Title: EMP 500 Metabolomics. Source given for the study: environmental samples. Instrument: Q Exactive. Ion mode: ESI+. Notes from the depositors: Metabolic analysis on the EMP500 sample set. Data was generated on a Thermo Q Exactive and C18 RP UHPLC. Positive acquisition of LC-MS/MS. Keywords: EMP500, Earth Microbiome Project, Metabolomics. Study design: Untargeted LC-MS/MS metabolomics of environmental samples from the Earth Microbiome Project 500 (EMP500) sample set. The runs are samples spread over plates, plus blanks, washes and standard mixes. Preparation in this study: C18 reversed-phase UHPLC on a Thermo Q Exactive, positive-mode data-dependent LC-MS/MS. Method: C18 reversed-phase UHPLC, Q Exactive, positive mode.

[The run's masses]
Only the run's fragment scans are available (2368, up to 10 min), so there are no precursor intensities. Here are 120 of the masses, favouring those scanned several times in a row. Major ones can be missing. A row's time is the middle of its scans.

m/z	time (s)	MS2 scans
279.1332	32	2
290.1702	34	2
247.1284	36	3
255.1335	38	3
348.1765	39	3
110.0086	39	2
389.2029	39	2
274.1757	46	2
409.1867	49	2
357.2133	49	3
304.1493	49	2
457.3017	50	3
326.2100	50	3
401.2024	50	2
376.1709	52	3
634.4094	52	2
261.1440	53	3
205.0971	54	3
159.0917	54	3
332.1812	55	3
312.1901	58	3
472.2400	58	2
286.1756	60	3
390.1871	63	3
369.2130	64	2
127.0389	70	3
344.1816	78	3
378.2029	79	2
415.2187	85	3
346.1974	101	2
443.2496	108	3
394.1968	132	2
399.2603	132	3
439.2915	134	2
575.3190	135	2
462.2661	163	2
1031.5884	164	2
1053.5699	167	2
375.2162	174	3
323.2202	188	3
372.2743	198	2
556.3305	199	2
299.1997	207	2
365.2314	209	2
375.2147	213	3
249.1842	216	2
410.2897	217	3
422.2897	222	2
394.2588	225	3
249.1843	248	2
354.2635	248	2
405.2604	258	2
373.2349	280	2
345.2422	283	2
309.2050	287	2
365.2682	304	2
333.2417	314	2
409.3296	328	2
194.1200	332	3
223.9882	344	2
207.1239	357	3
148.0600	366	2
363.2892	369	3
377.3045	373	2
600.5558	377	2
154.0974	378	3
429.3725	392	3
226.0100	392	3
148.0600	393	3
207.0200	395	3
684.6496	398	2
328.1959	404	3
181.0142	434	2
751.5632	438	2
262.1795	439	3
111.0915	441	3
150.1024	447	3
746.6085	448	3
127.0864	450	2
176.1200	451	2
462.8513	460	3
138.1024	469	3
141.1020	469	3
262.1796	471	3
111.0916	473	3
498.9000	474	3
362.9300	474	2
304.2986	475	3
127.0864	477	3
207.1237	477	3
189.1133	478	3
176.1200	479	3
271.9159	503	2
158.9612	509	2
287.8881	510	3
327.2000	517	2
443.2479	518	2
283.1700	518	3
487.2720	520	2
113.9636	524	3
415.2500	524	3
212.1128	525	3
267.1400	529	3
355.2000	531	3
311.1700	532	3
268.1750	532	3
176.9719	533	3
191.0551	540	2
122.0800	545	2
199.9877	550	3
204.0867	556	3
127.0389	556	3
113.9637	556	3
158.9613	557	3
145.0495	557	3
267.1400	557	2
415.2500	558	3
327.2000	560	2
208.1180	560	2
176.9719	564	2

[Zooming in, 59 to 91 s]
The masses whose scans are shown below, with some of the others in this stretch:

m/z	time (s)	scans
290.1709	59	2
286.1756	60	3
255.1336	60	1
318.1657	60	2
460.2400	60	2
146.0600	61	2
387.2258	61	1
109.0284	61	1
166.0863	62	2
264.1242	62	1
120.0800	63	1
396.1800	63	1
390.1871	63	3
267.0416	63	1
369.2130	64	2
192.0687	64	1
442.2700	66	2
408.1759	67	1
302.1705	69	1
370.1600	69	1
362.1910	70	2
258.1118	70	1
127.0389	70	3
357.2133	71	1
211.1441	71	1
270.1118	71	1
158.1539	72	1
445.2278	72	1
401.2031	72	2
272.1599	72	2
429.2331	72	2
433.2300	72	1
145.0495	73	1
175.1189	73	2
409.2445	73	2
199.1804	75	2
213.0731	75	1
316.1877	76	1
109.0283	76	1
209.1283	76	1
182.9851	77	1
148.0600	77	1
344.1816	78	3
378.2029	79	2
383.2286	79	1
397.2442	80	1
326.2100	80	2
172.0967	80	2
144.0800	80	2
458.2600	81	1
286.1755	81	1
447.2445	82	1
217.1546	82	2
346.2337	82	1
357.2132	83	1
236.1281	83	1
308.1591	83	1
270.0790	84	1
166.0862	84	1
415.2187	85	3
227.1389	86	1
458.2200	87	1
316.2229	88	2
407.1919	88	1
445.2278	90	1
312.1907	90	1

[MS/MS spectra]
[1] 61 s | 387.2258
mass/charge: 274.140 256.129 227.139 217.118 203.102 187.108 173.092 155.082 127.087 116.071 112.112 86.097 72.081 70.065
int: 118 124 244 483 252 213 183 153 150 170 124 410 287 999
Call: C17H31N4O6+; most likely C17H30N4O6 as [M+H]+. No structure assigned.
Peak formulas, by exact mass:
70.065 C4H8N+
72.081 C4H10N+
86.097 C5H12N+
112.112 C7H14N+
116.071 C5H10NO2+
127.087 C6H11N2O+
155.082 C7H11N2O2+
173.092 C7H13N2O3+
187.108 C8H15N2O3+
203.102 C8H15N2O4+
217.118 C9H17N2O4+
227.139 C11H19N2O3+
256.129 C11H18N3O4+
274.140 C11H20N3O5+

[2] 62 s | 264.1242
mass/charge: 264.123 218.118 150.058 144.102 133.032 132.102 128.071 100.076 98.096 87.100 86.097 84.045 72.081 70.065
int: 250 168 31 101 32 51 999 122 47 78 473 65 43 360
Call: Ion formula probably C14H18NO4+. A better scan would help confirm this.
Peak formulas, by exact mass:
70.065 C4H8N+
72.081 C4H10N+
84.045 C4H6NO+
86.097 C5H12N+
98.096 C6H12N+
100.076 C5H10NO+
128.071 C6H10NO2+
132.102 C6H14NO2+
144.102 C7H14NO2+
218.118 C13H16NO2+ (CH2O2 lost)
264.123 C14H18NO4+ precursor

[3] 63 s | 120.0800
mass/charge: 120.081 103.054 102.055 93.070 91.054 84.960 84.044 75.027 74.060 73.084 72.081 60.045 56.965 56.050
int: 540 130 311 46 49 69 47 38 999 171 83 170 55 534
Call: Ion formula C8H10N+; adduct and structure open. Some main peaks are unassigned, so the spectrum may be mixed.

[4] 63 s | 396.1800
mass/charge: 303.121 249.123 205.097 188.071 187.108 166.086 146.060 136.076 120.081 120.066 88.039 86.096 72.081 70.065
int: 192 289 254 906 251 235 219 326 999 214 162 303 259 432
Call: Fragments with one fitting formula: 136.076 C8H10NO+, 120.081 C8H10N+, 88.039 C3H6NO2+, 86.096 C5H12N+, 72.081 C4H10N+, 70.065 C4H8N+. Possible markers: 136.076 (tyrosine immonium), 120.081 (phenylalanine immonium), 86.096 (leucine or isoleucine immonium). Tentative formulas, best first: C15H30N3O7S+ 0.13.

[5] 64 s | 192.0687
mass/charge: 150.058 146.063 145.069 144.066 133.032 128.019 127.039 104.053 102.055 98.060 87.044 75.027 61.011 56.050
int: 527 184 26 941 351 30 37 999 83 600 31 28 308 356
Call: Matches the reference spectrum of N-acetyl-dl-methionine. Formula C7H13NO3S, ion [M+H]+, structure CSCCC(NC(C)=O)C(=O)O. Alternative with the same formula: CCCC(=O)NC(CS)C(=O)O.
Peak formulas, by exact mass:
56.050 C3H6N+
61.011 C2H5S+
98.060 C5H8NO+ (C2H6O2S lost)
102.055 C4H8NO2+ (C3H6OS lost)
104.053 C4H10NS+ (C3H4O3 lost)
133.032 C5H9O2S+ (C2H5NO lost)
144.066 C6H10NO3+ (CH4S lost)
146.063 C6H12NOS+ (CH2O2 lost)
150.058 C5H12NO2S+ (C2H2O lost)

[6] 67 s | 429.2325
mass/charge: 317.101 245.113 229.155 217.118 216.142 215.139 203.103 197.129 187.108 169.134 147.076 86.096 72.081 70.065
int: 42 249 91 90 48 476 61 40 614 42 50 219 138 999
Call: C19H33N4O7+; most likely C19H32N4O7 as [M+H]+. No structure assigned.
Peak formulas, by exact mass:
70.065 C4H8N+
72.081 C4H10N+
86.096 C5H12N+
147.076 C5H11N2O3+
169.134 C9H17N2O+
187.108 C8H15N2O3+
203.103 C8H15N2O4+
215.139 C10H19N2O3+
217.118 C9H17N2O4+
229.155 C11H21N2O3+
245.113 C10H17N2O5+

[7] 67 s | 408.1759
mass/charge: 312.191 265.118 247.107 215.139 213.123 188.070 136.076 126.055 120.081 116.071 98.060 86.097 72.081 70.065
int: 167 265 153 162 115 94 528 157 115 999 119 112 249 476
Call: Tentatively Glu-Tyr-Pro, NC(CCC(=O)O)C(=O)NC(Cc1ccc(O)cc1)C(=O)N1CCCC1C(=O)O or a related isomer (C19H25N3O7, [M+H]+).
Peak formulas, by exact mass:
70.065 C4H8N+
72.081 C4H10N+
86.097 C5H12N+
98.060 C5H8NO+
116.071 C5H10NO2+
120.081 C8H10N+
126.055 C6H8NO2+
136.076 C8H10NO+
188.070 C11H10NO2+
213.123 C10H17N2O3+
215.139 C10H19N2O3+
247.107 C13H15N2O3+
265.118 C13H17N2O4+

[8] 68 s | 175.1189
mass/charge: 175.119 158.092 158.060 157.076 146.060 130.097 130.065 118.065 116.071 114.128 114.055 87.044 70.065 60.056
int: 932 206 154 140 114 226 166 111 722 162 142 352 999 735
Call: Ion formula C6H15N4O2+; adduct and structure open.
Peak formulas, by exact mass:
70.065 C4H8N+
87.044 C4H7O2+ (C2H8N4 lost)
114.055 C5H8NO2+ (CH7N3 lost)
116.071 C5H10NO2+ (CH5N3 lost)
130.097 C5H12N3O+ (CH3NO lost)
158.092 C6H12N3O2+ (NH3 lost)
175.119 C6H15N4O2+ precursor

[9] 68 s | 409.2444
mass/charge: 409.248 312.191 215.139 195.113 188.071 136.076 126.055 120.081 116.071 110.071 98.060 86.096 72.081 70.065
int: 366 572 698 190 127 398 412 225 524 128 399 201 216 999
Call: C20H33N4O5+; most likely C20H32N4O5 as [M+H]+. No structure assigned. Likely class: Polypeptides.
Chance of each structure for C20H32N4O5 [M+H]+:
CC(C)C(NC(=O)C1CCCN1C(=O)C1CCCN1C(=O)C1CCCN1)C(=O)O (in silico): 0.22
not listed: 0.78
Peak formulas, by exact mass:
70.065 C4H8N+
72.081 C4H10N+
86.096 C5H12N+
98.060 C5H8NO+
110.071 C5H8N3+
116.071 C5H10NO2+
120.081 C8H10N+
126.055 C6H8NO2+
136.076 C8H10NO+
188.071 C11H10NO2+
195.113 C10H15N2O2+
215.139 C10H19N2O3+
312.191 C15H26N3O4+ (C5H7NO lost)
409.248 C20H33N4O5+ precursor

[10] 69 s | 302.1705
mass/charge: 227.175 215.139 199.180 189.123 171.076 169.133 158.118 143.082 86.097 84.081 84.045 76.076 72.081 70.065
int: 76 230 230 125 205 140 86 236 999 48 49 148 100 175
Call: Ion formula C13H24N3O5+; adduct and structure open.
Peak formulas, by exact mass:
70.065 C4H8N+
72.081 C4H10N+
76.076 C3H10NO+
84.045 C4H6NO+
84.081 C5H10N+
86.097 C5H12N+
143.082 C6H11N2O2+
158.118 C8H16NO2+
169.133 C9H17N2O+
171.076 C7H11N2O3+
189.123 C8H17N2O3+
199.180 C11H23N2O+
215.139 C10H19N2O3+ (C3H5NO2 lost)
227.175 C12H23N2O2+ (CHNO3 lost)

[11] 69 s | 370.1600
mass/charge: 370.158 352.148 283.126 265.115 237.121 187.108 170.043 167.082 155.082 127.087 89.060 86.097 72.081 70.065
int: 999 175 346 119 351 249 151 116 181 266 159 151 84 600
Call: Ion formula probably C14H25N3NaO7+.
Peak formulas, by exact mass:
70.065 C4H8N+
72.081 C4H10N+
86.097 C5H12N+
89.060 C4H9O2+
127.087 C6H11N2O+
155.082 C7H11N2O2+
167.082 C8H11N2O2+
170.043 C5H9NNaO4+
187.108 C8H15N2O3+
237.121 C10H18N2NaO3+
265.115 C11H18N2NaO4+
283.126 C11H20N2NaO5+ (C3H5NO2 lost)
352.148 C14H23N3NaO6+ (H2O lost)
370.158 C14H25N3NaO7+ precursor

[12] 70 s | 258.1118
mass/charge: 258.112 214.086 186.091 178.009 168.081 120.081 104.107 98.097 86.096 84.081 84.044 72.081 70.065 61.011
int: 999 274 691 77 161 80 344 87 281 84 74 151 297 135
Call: C15H16NO3+; most likely C15H15NO3 as [M+H]+. No structure assigned.
Peak formulas, by exact mass:
70.065 C4H8N+
72.081 C4H10N+
84.044 C4H6NO+
84.081 C5H10N+
120.081 C8H10N+
168.081 C12H10N+ (C3H6O3 lost)
186.091 C12H12NO+ (C3H4O2 lost)
214.086 C13H12NO2+ (C2H4O lost)
258.112 C15H16NO3+ precursor

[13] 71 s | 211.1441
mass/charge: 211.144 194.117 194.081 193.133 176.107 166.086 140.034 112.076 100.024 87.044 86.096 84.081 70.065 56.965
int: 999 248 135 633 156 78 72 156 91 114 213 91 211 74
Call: Ion formula C11H19N2O2+; adduct and structure open.
Peak formulas, by exact mass:
70.065 C4H8N+
84.081 C5H10N+
86.096 C5H12N+
87.044 C4H7O2+
112.076 C6H10NO+ (C5H9NO lost)
166.086 C9H12NO2+ (C2H7N lost)
176.107 C11H14NO+ (H2O + NH3 lost)
193.133 C11H17N2O+ (H2O lost)
194.117 C11H16NO2+ (NH3 lost)
211.144 C11H19N2O2+ precursor

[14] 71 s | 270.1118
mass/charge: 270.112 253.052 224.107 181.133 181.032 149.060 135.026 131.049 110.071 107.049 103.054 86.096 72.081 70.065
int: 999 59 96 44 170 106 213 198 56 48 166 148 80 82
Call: Neutral losses: CH2O2 to 224.107. Fragments with one fitting formula: 107.049 C7H7O+, 103.054 C8H7+, 86.096 C5H12N+, 72.081 C4H10N+, 70.065 C4H8N+. Possible markers: 86.096 (leucine or isoleucine immonium), 70.065 (proline immonium).

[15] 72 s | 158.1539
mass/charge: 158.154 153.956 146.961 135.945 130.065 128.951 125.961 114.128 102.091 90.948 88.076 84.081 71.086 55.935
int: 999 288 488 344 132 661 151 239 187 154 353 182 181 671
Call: Ion formula probably C9H20NO+. Some main peaks are unassigned, so the spectrum may be mixed.

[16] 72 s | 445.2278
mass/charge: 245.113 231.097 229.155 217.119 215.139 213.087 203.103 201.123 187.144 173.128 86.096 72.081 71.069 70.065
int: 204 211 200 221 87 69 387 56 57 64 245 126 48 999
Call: Ion formula probably C19H33N4O8+.
Peak formulas, by exact mass:
70.065 C4H8N+
72.081 C4H10N+
86.096 C5H12N+
173.128 C8H17N2O2+
187.144 C9H19N2O2+
201.123 C9H17N2O3+
203.103 C8H15N2O4+
213.087 C9H13N2O4+
215.139 C10H19N2O3+
217.119 C9H17N2O4+
229.155 C11H21N2O3+
231.097 C9H15N2O5+
245.113 C10H17N2O5+

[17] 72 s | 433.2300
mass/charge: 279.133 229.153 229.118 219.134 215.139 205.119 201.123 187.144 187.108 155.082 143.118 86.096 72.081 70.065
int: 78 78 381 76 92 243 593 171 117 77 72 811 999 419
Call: C18H33N4O8+; most likely C18H32N4O8 as [M+H]+. No structure assigned. Likely class: Polypeptides.
Chance of each structure for C18H32N4O8 [M+H]+:
Asp-Leu-Val-Ser, CC(C)CC(NC(=O)C(N)CC(=O)O)C(=O)NC(C(=O)NC(CO)C(=O)O)C(C)C: 0.08
CC(C)CC(NC(=O)C(CC(=O)O)NC(=O)C(N)C(C)C)C(=O)NC(CO)C(=O)O (in silico): 0.03
not listed: 0.89
Peak formulas, by exact mass:
70.065 C4H8N+
72.081 C4H10N+
86.096 C5H12N+
143.118 C7H15N2O+
155.082 C7H11N2O2+
187.108 C8H15N2O3+
187.144 C9H19N2O2+
201.123 C9H17N2O3+
205.119 C8H17N2O4+
215.139 C10H19N2O3+
219.134 C9H19N2O4+
229.118 C10H17N2O4+

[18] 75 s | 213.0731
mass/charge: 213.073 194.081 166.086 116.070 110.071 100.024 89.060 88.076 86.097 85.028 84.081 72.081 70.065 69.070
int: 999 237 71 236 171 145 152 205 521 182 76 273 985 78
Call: Fragments with one fitting formula: 110.071 C5H8N3+, 89.060 C4H9O2+, 85.028 C4H5O2+, 70.065 C4H8N+, 69.070 C5H9+. Possible markers: 110.071 (histidine immonium), 89.060 (polyethylene glycol unit), 70.065 (proline immonium). Tentative formulas, best first: C6H17N2O2S2+ 0.24.

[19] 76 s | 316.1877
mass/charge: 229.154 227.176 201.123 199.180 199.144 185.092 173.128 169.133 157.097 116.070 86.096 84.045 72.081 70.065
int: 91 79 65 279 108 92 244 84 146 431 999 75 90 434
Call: C14H26N3O5+; most likely C14H25N3O5 as [M+H]+. No structure assigned.
Chance of each structure for C14H25N3O5 [M+H]+:
Ser-Ile-Pro, CCC(C)C(NC(=O)C(N)CO)C(=O)N1CCCC1C(=O)O: 0.17
Ser-Leu-Pro, CC(C)CC(NC(=O)C(N)CO)C(=O)N1CCCC1C(=O)O: 0.05
Ile-Ser-Pro, CCC(C)C(N)C(=O)NC(CO)C(=O)N1CCCC1C(=O)O: 0.05
not listed: 0.73
Peak formulas, by exact mass:
70.065 C4H8N+
72.081 C4H10N+
84.045 C4H6NO+
86.096 C5H12N+
116.070 C5H10NO2+
157.097 C7H13N2O2+
169.133 C9H17N2O+
173.128 C8H17N2O2+
185.092 C8H13N2O3+
199.144 C10H19N2O2+
199.180 C11H23N2O+
201.123 C9H17N2O3+
227.176 C12H23N2O2+ (C2H3NO3 lost)
229.154 C11H21N2O3+ (C3H5NO2 lost)

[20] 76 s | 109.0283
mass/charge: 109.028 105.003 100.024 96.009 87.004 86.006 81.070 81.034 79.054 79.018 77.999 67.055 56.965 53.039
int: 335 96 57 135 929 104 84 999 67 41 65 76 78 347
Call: Ion formula C6H5O2+; adduct and structure open.
Peak formulas, by exact mass:
53.039 C4H5+ (C2O2 lost)
79.018 C5H3O+ (CH2O lost)
81.034 C5H5O+ (CO lost)
109.028 C6H5O2+ precursor

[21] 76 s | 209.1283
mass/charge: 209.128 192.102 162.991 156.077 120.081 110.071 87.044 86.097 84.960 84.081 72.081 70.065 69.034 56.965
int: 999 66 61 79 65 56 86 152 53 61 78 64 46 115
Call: Ion formula C11H17N2O2+; adduct and structure open.
Peak formulas, by exact mass:
69.034 C4H5O+
70.065 C4H8N+
72.081 C4H10N+
84.081 C5H10N+
86.097 C5H12N+
87.044 C4H7O2+
120.081 C8H10N+ (C3H7NO2 lost)
192.102 C11H14NO2+ (NH3 lost)
209.128 C11H17N2O2+ precursor

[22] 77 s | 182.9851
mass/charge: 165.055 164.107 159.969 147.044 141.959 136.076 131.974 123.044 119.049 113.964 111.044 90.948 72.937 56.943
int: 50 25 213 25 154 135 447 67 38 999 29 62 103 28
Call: Likely inorganic or metal-containing ion.

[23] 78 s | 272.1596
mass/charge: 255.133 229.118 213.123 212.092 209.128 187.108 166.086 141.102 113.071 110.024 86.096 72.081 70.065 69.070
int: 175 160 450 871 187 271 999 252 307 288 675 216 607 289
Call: C12H22N3O4+; most likely C12H21N3O4 as [M+H]+. No structure assigned.
Peak formulas, by exact mass:
69.070 C5H9+
70.065 C4H8N+
72.081 C4H10N+
86.096 C5H12N+
110.024 C5H4NO2+
113.071 C5H9N2O+
141.102 C7H13N2O+
166.086 C9H12NO2+
187.108 C8H15N2O3+ (C4H7NO lost)
209.128 C11H17N2O2+ (CH5NO2 lost)
212.092 C10H14NO4+ (C2H8N2 lost)
213.123 C10H17N2O3+ (C2H5NO lost)
229.118 C10H17N2O4+ (C2H5N lost)
255.133 C12H19N2O4+ (NH3 lost)

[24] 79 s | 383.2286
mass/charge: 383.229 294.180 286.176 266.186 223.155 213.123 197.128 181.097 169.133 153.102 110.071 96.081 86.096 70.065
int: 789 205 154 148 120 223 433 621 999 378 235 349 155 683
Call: C18H31N4O5+; most likely C18H30N4O5 as [M+H]+. No structure assigned.
Peak formulas, by exact mass:
70.065 C4H8N+
86.096 C5H12N+
96.081 C6H10N+
110.071 C5H8N3+
153.102 C8H13N2O+
169.133 C9H17N2O+
181.097 C9H13N2O2+
197.128 C10H17N2O2+
213.123 C10H17N2O3+
223.155 C11H19N4O+
266.186 C14H24N3O2+
286.176 C13H24N3O4+ (C5H7NO lost)
294.180 C15H24N3O3+ (C3H7NO2 lost)
383.229 C18H31N4O5+ precursor

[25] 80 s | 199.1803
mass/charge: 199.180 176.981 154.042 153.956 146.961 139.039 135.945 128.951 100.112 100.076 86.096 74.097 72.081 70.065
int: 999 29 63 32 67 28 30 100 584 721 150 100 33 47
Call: C11H23N2O+; most likely C11H22N2O as [M+H]+. No structure assigned. Likely class: Organic carbonic acids and derivatives. A better scan would help confirm this.
Chance of each structure for C11H22N2O [M+H]+:
3-cyclohexyl-1,1-diethylurea, CCN(CC)C(=O)NC1CCCCC1: 0.23
3-(cyclopentylmethyl)-1,1-diethylurea, CCN(CC)C(=O)NCC1CCCC1: 0.03
not listed: 0.74
Peak formulas, by exact mass:
70.065 C4H8N+
72.081 C4H10N+
74.097 C4H12N+
86.096 C5H12N+
100.076 C5H10NO+ (C6H13N lost)
100.112 C6H14N+ (C5H9NO lost)
199.180 C11H23N2O+ precursor

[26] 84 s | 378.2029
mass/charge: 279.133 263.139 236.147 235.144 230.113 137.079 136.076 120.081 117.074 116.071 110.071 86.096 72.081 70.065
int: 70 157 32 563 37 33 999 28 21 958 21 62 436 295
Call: C19H28N3O5+; most likely C19H27N3O5 as [M+H]+. No structure assigned.
Chance of each structure for C19H27N3O5 [M+H]+:
Val-Tyr-Pro, CC(C)C(N)C(=O)NC(Cc1ccc(O)cc1)C(=O)N1CCCC1C(=O)O: 0.27
Tyr-Val-Pro, CC(C)C(NC(=O)C(N)Cc1ccc(O)cc1)C(=O)N1CCCC1C(=O)O: 0.20
not listed: 0.53
Peak formulas, by exact mass:
70.065 C4H8N+
72.081 C4H10N+
86.096 C5H12N+
116.071 C5H10NO2+
136.076 C8H10NO+
235.144 C13H19N2O2+
263.139 C14H19N2O3+
279.133 C14H19N2O4+ (C5H9NO lost)

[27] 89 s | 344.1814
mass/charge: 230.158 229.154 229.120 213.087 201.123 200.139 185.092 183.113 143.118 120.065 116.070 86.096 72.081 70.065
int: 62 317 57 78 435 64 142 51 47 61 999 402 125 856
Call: C15H26N3O6+; most likely C15H25N3O6 as [M+H]+. No structure assigned. A better scan would help confirm this.
Chance of each structure for C15H25N3O6 [M+H]+:
Asp-Ile-Pro, CCC(C)C(NC(=O)C(N)CC(=O)O)C(=O)N1CCCC1C(=O)O: 0.41
Asp-Leu-Pro, CC(C)CC(NC(=O)C(N)CC(=O)O)C(=O)N1CCCC1C(=O)O: 0.03
not listed: 0.56
Peak formulas, by exact mass:
70.065 C4H8N+
72.081 C4H10N+
86.096 C5H12N+
116.070 C5H10NO2+
120.065 C4H10NO3+
143.118 C7H15N2O+
183.113 C9H15N2O2+
185.092 C8H13N2O3+
200.139 C9H18N3O2+
201.123 C9H17N2O3+
213.087 C9H13N2O4+
229.154 C11H21N2O3+

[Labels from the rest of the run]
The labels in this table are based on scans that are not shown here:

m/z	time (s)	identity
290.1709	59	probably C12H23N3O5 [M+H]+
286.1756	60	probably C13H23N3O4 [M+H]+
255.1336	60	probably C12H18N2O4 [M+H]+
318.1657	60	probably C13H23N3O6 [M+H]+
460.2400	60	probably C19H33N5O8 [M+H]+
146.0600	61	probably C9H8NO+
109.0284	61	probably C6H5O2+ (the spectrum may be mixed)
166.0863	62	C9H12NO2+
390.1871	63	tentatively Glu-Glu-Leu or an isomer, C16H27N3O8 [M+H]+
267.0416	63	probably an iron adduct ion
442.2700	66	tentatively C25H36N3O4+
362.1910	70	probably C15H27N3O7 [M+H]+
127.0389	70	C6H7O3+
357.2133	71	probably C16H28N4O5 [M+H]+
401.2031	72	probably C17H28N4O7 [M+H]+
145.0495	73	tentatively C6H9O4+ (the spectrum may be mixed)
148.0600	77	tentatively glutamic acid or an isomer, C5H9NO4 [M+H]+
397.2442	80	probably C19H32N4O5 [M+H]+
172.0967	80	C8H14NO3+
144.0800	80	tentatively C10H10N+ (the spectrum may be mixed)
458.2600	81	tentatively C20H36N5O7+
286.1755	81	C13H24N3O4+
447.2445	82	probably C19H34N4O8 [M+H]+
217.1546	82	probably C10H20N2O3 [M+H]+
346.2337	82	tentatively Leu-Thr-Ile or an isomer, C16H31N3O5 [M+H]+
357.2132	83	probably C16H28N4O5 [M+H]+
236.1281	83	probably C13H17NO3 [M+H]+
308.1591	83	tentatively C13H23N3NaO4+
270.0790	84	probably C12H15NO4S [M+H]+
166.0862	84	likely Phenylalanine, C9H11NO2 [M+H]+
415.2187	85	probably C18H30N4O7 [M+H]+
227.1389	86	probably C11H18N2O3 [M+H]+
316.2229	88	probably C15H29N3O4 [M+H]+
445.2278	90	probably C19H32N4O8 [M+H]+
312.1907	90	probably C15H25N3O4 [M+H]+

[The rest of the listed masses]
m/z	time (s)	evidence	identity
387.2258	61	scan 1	probably C17H30N4O6 [M+H]+
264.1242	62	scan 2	tentatively C14H18NO4+
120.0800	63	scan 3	probably C8H10N+ (the spectrum may be mixed)
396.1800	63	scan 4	not assigned
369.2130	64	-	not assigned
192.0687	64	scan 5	putatively N-acetyl-dl-methionine or an isomer, C7H13NO3S [M+H]+
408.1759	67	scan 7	tentatively Glu-Tyr-Pro or an isomer, C19H25N3O7 [M+H]+
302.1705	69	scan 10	C13H24N3O5+
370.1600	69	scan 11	tentatively C14H25N3NaO7+
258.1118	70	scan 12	probably C15H15NO3 [M+H]+
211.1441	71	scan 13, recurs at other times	C11H19N2O2+ (perhaps background, or a peak's tail)
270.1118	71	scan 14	not assigned
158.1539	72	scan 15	tentatively C9H20NO+ (the spectrum may be mixed)
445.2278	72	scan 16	tentatively C19H33N4O8+
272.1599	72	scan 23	probably C12H21N3O4 [M+H]+
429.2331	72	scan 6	probably C19H32N4O7 [M+H]+
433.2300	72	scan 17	probably C18H32N4O8 [M+H]+
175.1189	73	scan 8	C6H15N4O2+
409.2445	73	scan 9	probably C20H32N4O5 [M+H]+
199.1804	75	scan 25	probably C11H22N2O [M+H]+
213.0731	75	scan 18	not assigned
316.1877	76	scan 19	probably C14H25N3O5 [M+H]+
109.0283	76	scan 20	C6H5O2+
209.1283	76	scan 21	C11H17N2O2+
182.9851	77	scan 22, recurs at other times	probably an inorganic or metal-containing ion (perhaps background, or a peak's tail)
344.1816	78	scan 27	probably C15H25N3O6 [M+H]+
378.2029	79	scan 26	probably C19H27N3O5 [M+H]+
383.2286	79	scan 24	probably C18H30N4O5 [M+H]+
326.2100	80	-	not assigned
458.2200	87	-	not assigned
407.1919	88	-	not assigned